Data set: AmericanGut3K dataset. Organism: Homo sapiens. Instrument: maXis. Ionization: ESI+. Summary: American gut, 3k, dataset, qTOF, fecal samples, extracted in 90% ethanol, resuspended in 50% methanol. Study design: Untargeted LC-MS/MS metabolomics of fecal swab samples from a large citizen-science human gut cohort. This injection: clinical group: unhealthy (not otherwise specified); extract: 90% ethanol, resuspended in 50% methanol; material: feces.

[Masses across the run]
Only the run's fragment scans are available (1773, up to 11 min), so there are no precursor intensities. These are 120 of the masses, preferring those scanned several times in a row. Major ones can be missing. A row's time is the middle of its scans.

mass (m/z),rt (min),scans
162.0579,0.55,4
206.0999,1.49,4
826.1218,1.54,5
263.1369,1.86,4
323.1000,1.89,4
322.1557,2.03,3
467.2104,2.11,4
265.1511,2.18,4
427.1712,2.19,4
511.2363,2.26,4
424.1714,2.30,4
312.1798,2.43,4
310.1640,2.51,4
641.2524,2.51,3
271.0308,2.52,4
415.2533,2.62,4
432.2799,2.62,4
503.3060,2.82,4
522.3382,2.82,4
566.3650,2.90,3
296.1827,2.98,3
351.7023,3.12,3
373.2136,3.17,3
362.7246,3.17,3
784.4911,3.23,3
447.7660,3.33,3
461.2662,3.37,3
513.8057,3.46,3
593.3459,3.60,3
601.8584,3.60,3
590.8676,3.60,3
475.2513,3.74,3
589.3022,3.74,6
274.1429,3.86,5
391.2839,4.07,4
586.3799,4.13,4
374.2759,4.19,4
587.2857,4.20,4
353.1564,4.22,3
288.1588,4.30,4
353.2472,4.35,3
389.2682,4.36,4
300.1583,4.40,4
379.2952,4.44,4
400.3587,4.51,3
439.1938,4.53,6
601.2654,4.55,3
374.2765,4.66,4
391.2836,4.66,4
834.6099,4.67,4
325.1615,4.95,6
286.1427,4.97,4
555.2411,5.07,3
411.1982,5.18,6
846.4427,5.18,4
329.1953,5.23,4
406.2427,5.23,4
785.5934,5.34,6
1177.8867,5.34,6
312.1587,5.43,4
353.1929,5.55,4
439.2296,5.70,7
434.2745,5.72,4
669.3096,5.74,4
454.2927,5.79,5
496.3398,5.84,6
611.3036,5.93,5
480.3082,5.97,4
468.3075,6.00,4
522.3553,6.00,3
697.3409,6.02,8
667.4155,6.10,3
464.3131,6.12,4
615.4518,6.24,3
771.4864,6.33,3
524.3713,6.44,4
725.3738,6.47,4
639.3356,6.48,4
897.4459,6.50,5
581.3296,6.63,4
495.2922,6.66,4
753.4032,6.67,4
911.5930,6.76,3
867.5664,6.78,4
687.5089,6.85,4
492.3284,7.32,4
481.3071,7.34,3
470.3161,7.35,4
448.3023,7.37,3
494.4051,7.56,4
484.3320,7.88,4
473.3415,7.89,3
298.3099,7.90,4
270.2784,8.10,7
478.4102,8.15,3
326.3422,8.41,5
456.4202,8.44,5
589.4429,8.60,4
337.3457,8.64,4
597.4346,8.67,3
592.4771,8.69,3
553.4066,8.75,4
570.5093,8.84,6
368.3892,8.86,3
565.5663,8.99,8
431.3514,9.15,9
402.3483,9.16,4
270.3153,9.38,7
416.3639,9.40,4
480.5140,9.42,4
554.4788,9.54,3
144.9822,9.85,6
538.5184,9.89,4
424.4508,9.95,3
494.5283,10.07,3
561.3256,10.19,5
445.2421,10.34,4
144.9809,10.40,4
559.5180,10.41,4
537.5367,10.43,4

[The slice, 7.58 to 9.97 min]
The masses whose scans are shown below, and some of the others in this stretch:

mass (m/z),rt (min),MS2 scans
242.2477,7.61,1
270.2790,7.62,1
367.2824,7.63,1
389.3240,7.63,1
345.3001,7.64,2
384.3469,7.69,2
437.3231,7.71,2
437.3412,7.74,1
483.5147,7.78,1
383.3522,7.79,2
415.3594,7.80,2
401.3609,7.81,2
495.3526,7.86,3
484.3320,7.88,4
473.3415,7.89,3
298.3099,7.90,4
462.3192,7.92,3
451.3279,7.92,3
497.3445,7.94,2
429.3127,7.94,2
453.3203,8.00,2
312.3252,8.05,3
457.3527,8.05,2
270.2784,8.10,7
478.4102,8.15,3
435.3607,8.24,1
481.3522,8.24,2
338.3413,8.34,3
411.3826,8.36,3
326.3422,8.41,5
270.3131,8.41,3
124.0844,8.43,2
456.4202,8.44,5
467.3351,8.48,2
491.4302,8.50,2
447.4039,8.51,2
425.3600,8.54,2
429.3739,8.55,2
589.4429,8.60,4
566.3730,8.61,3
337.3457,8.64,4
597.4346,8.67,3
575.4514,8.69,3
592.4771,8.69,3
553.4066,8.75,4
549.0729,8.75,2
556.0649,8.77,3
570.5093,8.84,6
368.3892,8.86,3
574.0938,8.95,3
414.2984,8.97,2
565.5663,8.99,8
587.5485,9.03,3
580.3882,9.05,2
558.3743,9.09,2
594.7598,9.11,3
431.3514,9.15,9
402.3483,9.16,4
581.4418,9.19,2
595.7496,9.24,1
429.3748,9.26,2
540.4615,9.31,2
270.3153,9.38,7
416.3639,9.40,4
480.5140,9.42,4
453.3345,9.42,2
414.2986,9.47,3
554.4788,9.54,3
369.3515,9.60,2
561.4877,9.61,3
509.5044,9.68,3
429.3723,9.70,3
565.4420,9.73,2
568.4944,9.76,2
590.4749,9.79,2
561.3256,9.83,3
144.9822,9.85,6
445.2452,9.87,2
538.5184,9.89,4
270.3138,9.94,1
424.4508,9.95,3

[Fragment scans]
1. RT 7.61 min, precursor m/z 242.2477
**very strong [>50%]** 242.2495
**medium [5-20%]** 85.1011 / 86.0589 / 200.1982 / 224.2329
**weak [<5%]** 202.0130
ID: Ion C15H32NO+, likely [M+H]+ of C15H31NO; structure open.
Assigned peaks: 85.1011 = C6H13+ loss of C9H19NO | 86.0589 = C4H8NO+ loss of C11H24 | 242.2495 = precursor
Chance of each structure for C15H31NO [M+H]+: N-propyldodecanamide, CCCCCCCCCCCC(=O)NCCC, p=0.07 | none of these, p=0.93

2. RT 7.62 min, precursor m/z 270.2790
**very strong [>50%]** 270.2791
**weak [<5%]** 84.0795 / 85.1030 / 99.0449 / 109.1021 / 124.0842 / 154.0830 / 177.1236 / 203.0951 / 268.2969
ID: Ion formula probably C17H36NO+.

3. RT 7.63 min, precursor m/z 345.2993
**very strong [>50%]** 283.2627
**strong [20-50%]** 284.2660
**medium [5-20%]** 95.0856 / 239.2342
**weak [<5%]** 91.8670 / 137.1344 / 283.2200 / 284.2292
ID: [M+H]+ of C20H40O4; a weak lead is 2-(2-hydroxyethoxy)ethyl hexadecanoate, CCCCCCCCCCCCCCCC(=O)OCCOCCO or something close to it. Likely class: Fatty Acyls. A better scan would help confirm this.
Assigned peaks: 95.0856 = C7H11+ | 239.2342 = C16H31O+ loss of C4H10O3 | 283.2627 = C18H35O2+ loss of C2H6O2

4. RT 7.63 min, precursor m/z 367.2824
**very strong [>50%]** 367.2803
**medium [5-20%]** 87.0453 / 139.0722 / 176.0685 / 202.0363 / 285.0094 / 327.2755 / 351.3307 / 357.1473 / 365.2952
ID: Elutes with scan 3, and the two masses fit one molecule, C20H40O4, as [M+H]+ there and [M+Na]+ here. So this ion is probably C20H40NaO4+.

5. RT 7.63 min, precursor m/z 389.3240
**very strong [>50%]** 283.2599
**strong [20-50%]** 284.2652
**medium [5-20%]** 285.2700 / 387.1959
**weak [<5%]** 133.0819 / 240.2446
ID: Tentative formulas, best first: C22H45O5+ 0.30.

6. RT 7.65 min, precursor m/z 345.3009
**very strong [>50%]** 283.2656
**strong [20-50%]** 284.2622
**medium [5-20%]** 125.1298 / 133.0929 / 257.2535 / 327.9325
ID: The ion is C20H41O4+. A better scan would help confirm this.

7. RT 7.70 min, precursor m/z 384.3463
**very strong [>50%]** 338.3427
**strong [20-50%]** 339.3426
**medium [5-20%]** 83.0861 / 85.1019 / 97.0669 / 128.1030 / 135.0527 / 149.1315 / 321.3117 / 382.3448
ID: Ion C23H46NO3+, likely [M+H]+ of C23H45NO3; structure open.
Assigned peaks: 83.0861 = C6H11+ | 85.1019 = C6H13+ | 149.1315 = C11H17+ | 321.3117 = C22H41O+ loss of CH5NO2 | 338.3427 = C22H44NO+ loss of CH2O2

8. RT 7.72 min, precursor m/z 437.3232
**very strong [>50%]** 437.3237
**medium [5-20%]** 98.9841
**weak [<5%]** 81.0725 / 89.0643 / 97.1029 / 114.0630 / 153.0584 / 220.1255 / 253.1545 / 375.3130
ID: Ion formula probably C24H46NaO5+. This ion alone may not settle the call.

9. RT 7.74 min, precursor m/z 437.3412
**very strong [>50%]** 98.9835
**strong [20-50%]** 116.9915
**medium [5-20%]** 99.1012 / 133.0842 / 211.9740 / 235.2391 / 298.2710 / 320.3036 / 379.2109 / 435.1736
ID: No annotation.

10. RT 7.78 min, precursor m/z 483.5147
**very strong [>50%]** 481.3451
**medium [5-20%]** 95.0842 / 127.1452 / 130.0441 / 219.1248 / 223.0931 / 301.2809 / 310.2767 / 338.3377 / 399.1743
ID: No confident match or formula.

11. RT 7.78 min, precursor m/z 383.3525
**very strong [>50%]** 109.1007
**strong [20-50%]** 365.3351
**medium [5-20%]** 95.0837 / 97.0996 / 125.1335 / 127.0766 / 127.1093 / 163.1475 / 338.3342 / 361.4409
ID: Ion C24H47O3+, likely [M+H]+ of C24H46O3; structure open.
Assigned peaks: 97.0996 = C7H13+ | 109.1007 = C8H13+ | 163.1475 = C12H19+

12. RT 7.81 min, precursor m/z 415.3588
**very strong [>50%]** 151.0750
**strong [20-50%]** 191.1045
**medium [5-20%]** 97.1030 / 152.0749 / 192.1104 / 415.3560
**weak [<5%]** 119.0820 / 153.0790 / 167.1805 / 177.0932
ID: Ion formula probably C28H47O2+.
Assigned peaks: 151.0750 = C9H11O2+ | 191.1045 = C12H15O2+ | 415.3560 = precursor
Chance of each structure for C28H46O2 [M+H]+: CC(C)=CCCC(C)CCCC(C)CCCC1(C)CCc2cc(O)c(C)c(C)c2O1, p=0.28 | CC(C)=CCCC(C)CCCC(C)CCCC1(C)CCc2c(C)c(O)cc(C)c2O1, p=0.13 | none of these, p=0.59

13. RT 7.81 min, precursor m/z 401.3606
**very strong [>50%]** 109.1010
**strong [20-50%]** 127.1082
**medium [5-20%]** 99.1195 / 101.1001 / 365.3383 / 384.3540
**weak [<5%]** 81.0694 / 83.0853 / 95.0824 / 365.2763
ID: Ion formula probably C24H49O4+. This ion alone may not settle the call.
Assigned peaks: 81.0694 = C6H9+ | 83.0853 = C6H11+ | 109.1010 = C8H13+ | 365.3383 = C24H45O2+ loss of 2 H2O

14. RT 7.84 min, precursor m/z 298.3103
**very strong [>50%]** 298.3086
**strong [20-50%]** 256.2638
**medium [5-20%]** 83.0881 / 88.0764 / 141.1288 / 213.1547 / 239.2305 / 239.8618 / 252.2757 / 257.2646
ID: Ion C19H40NO+, likely [M+H]+ of C19H39NO; structure open. A better scan would help confirm this.
Assigned peaks: 88.0764 = C4H10NO+ | 256.2638 = C16H34NO+ loss of C3H6 | 298.3086 = precursor
Chance of each structure for C19H39NO [M+H]+: Hexadecanoic acid propylamide, CCCCCCCCCCCCCCCC(=O)NCCC, p=0.09 | Palmitoylisopropylamide, CCCCCCCCCCCCCCCC(=O)NC(C)C, p=0.04 | none of these, p=0.87

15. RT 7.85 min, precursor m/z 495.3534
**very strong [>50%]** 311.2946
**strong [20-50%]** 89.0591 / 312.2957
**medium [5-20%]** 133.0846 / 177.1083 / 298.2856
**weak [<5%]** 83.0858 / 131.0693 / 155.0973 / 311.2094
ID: Ion formula probably C24H52N2O6P+. A better scan would help confirm this.
Assigned peaks: 311.2094 = C13H32N2O4P+ loss of C11H20O2 | 311.2946 = C20H39O2+ loss of C4H13N2O4P

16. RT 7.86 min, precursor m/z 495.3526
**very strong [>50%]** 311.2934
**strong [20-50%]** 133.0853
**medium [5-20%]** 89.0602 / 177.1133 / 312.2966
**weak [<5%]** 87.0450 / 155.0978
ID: Ion formula probably C24H52N2O6P+. A better scan would help confirm this.
Assigned peaks: 311.2934 = C20H39O2+ loss of C4H13N2O4P

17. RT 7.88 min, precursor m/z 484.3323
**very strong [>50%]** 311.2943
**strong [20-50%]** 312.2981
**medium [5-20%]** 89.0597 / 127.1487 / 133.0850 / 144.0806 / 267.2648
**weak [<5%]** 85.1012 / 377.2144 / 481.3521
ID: Low-mass fragments fit 144.0806 C10H10N+, 127.1487 C9H19+, 89.0597 C4H9O2+.

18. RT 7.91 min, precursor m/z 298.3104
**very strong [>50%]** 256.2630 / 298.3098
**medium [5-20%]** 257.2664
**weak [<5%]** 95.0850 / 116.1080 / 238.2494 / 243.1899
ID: [M+H]+ of C19H39NO; a weak lead is N-ethylheptadecanamide, CCCCCCCCCCCCCCCCC(=O)NCC or something close to it. Likely class: Fatty Acyls. A better scan would help confirm this.
Assigned peaks: 256.2630 = C16H34NO+ loss of C3H6 | 298.3098 = precursor

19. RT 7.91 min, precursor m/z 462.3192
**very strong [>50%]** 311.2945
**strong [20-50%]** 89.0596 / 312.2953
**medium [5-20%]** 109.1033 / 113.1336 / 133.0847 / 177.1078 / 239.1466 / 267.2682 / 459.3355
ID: Ion formula probably C27H44NO5+. A better scan would help confirm this.
Assigned peaks: 267.2682 = C18H35O+ loss of C9H9NO4 | 311.2945 = C20H39O2+ loss of C7H5NO3
Chance of each structure for C27H40O5 [M+NH4]+: CC1CCC2(OC1)OC1CC3C4CCC5CC(O)CCC5(C)C4C(=O)C(=O)C3(C)C1C2C, p=0.10 | CC1COC2(OC3CC4C5CCC6CC(O)CCC6(C)C5CC(=O)C4(C)C3C2C)C(=O)C1, p=0.07 | Nummularogenin, CC1CCC2(OC1)OC1CC3C4CCC5CC(O)C(=O)CC5(C)C4CC(=O)C3(C)C1C2C, p=0.06 | none of these, p=0.77

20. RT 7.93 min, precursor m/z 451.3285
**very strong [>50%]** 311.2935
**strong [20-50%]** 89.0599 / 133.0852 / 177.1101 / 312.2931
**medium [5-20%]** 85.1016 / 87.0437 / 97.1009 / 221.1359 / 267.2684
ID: Low-mass fragments fit 97.1009 C7H13+, 89.0599 C4H9O2+, 87.0437 C4H7O2+, 85.1016 C6H13+. Commonly read as 89.0599 (polyethylene glycol unit), though other structures fit. Tentative formulas, best first: C23H47O8+ 0.16.

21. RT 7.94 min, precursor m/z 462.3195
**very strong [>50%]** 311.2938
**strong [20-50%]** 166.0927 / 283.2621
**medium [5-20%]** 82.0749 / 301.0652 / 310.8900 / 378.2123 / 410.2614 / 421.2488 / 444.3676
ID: Ion formula probably C27H44NO5+.
Assigned peaks: 283.2621 = C18H35O2+ loss of C9H9NO3 | 311.2938 = C20H39O2+ loss of C7H5NO3
Chance of each structure for C27H40O5 [M+NH4]+: CC1CCC2(OC1)OC1CC3C4CCC5CC(O)CCC5(C)C4C(=O)C(=O)C3(C)C1C2C, p=0.14 | CC1COC2(OC3CC4C5CCC6CC(O)CCC6(C)C5CC(=O)C4(C)C3C2C)C(=O)C1, p=0.06 | Kammogenin, CC1CCC2(OC1)OC1CC3C4CC=C5CC(O)C(O)CC5(C)C4CC(=O)C3(C)C1C2C, p=0.04 | Nummularogenin, CC1CCC2(OC1)OC1CC3C4CCC5CC(O)C(=O)CC5(C)C4CC(=O)C3(C)C1C2C, p=0.03 | none of these, p=0.73

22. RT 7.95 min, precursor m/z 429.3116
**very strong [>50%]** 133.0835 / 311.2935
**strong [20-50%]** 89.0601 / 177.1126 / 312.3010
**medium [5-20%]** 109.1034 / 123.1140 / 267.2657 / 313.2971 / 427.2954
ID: Low-mass fragments fit 89.0601 C4H9O2+. Commonly read as 89.0601 (polyethylene glycol unit), though other structures fit.

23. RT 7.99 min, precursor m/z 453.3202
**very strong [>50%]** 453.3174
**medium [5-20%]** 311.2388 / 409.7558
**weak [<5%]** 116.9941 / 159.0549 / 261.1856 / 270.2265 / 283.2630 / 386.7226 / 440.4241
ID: Ion formula probably C26H45O6+. A better scan would help confirm this.

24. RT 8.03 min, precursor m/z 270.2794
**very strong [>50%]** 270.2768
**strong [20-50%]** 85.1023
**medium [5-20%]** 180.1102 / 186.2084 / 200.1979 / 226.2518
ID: Ion formula probably C17H36NO+. A better scan would help confirm this.

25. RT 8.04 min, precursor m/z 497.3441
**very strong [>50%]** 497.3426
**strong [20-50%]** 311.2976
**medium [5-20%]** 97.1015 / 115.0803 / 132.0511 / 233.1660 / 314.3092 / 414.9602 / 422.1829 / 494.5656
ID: Ion formula probably C26H50NaO7+. This ion alone may not settle the call.

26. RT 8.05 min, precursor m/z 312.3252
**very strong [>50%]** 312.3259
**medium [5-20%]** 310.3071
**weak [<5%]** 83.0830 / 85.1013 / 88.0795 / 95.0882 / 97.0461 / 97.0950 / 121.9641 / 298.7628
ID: Ion formula probably C20H42NO+.

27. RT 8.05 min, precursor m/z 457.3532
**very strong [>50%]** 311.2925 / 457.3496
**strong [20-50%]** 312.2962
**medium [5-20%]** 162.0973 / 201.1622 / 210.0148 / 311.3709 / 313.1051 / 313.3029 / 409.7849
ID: Ion formula probably C26H49O6+.
Assigned peaks: 201.1622 = C15H21+ | 311.2925 = C20H39O2+ loss of C6H10O4 | 457.3496 = precursor
Chance of each structure for C26H48O6 [M+H]+: 6-(2-octadecanoyloxyethoxy)-6-oxohexanoic acid, CCCCCCCCCCCCCCCCCC(=O)OCCOC(=O)CCCCC(=O)O, p=0.45 | none of these, p=0.55

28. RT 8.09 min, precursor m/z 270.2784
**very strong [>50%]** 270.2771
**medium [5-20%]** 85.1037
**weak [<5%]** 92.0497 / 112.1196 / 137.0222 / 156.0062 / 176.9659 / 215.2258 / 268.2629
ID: The ion is C17H36NO+. A better scan would help confirm this.

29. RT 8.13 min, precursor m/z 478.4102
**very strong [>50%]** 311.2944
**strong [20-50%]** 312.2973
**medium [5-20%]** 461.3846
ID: The ion is C26H56NO6+. Much of the strong signal is not assigned to this ion.

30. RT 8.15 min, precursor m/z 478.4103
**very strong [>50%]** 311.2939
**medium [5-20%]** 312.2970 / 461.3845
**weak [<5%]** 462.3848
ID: The ion is C26H56NO6+. Much of the strong signal is not assigned to this ion.

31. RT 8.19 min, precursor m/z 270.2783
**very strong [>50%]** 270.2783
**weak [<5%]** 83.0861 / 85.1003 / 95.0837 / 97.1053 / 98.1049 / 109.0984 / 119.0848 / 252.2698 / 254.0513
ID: The ion is C17H36NO+.

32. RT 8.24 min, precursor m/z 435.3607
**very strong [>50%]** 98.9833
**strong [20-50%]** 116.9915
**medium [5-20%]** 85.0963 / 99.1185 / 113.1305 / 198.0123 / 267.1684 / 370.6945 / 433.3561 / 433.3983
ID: The ion is C24H52O4P+.
Assigned peaks: 98.9833 = H4O4P+
Chance of each structure for C24H51O4P [M+H]+: Tris(2-ethylhexyl)phosphate, CCCCC(CC)COP(=O)(OCC(CC)CCCC)OCC(CC)CCCC, p=0.22 | didodecyl hydrogen phosphate, CCCCCCCCCCCCOP(=O)(O)OCCCCCCCCCCCC, p=0.09 | trioctyl phosphate, CCCCCCCCOP(=O)(OCCCCCCCC)OCCCCCCCC, p=0.03 | none of these, p=0.66

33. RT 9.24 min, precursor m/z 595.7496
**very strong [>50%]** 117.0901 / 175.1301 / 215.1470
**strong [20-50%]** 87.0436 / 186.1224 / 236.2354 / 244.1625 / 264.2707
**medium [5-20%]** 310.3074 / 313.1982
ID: Low-mass fragments fit 87.0436 C4H7O2+.

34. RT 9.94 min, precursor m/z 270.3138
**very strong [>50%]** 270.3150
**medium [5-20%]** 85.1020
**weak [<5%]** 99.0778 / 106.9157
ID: The ion is C18H40N+. Likely class: Organonitrogen compounds.
Assigned peaks: 85.1020 = C6H13+ loss of C12H27N | 270.3150 = precursor

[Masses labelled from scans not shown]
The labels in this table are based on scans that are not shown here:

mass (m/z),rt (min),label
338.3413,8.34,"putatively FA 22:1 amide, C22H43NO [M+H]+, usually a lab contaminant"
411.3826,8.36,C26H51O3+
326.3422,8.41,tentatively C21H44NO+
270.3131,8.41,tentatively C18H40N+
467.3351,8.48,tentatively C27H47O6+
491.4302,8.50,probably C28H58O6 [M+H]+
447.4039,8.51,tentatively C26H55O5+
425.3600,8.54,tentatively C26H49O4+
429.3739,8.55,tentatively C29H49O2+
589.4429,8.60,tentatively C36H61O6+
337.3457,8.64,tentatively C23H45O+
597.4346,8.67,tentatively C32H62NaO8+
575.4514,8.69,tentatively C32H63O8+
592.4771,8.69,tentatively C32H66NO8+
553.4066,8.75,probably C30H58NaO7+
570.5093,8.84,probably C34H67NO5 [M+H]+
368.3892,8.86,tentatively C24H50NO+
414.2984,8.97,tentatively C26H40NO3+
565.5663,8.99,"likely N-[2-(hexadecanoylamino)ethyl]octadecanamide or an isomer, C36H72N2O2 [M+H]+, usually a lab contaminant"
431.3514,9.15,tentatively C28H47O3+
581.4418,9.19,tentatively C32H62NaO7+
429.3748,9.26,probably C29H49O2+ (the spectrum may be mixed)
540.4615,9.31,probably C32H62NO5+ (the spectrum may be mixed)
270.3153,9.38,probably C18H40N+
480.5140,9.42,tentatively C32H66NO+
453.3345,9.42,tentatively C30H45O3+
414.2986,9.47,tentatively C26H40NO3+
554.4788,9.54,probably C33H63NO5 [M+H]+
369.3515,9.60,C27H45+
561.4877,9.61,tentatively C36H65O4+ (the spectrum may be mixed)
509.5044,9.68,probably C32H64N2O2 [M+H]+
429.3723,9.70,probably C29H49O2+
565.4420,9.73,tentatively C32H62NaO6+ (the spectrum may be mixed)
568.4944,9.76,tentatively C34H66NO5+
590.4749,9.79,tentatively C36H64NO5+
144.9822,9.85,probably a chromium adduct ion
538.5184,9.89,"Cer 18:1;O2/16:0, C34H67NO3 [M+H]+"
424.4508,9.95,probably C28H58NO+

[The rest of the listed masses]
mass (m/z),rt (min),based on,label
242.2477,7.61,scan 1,probably C15H31NO [M+H]+
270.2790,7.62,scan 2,tentatively C17H36NO+
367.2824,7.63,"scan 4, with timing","probably [M+Na]+ of the molecule that gives 345.3001 (tentatively 2-(2-hydroxyethoxy)ethyl hexadecanoate or an isomer), usually a lab contaminant"
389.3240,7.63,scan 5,unlabelled
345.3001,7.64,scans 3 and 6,"tentatively 2-(2-hydroxyethoxy)ethyl hexadecanoate or an isomer, C20H40O4 [M+H]+, usually a lab contaminant"
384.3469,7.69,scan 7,probably C23H45NO3 [M+H]+
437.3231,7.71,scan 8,tentatively C24H46NaO5+
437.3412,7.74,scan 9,unlabelled
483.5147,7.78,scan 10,unlabelled
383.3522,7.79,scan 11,probably C24H46O3 [M+H]+
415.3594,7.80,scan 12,tentatively C28H47O2+
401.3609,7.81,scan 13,tentatively C24H49O4+
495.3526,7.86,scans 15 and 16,tentatively C24H52N2O6P+
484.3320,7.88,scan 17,unlabelled
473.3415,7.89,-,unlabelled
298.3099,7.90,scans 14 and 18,"tentatively N-ethylheptadecanamide or an isomer, C19H39NO [M+H]+, usually a lab contaminant"
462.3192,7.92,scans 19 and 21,tentatively C27H44NO5+
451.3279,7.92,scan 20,unlabelled
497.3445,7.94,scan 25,tentatively C26H50NaO7+
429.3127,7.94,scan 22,unlabelled
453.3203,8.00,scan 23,tentatively C26H45O6+
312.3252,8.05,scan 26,tentatively C20H42NO+
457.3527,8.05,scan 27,tentatively C26H49O6+
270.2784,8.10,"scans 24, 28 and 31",tentatively C17H36NO+
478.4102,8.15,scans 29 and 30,probably C26H56NO6+ (the spectrum may be mixed)
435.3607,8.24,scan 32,C24H52O4P+
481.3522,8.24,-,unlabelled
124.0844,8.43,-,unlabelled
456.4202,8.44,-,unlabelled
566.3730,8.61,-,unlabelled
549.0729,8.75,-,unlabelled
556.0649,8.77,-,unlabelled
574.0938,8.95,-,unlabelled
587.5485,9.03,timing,"probably [M+Na]+ of the molecule that gives 565.5663 (likely N-[2-(hexadecanoylamino)ethyl]octadecanamide or an isomer), usually a lab contaminant"
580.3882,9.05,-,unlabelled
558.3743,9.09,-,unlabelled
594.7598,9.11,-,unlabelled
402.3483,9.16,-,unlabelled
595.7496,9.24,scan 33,unlabelled
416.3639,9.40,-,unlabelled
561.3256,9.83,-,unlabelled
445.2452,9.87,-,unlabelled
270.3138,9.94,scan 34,C18H40N+

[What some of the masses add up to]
- At 7.64 min, 2 masses probably come from one molecule, tentatively 2-(2-hydroxyethoxy)ethyl hexadecanoate or an isomer (C20H40O4), usually a lab contaminant: 345.3001 [M+H]+ and 367.2824 [M+Na]+.
- At 8.99 min, 2 masses probably come from one molecule, likely N-[2-(hexadecanoylamino)ethyl]octadecanamide or an isomer (C36H72N2O2), usually a lab contaminant: 565.5663 [M+H]+ and 587.5485 [M+Na]+.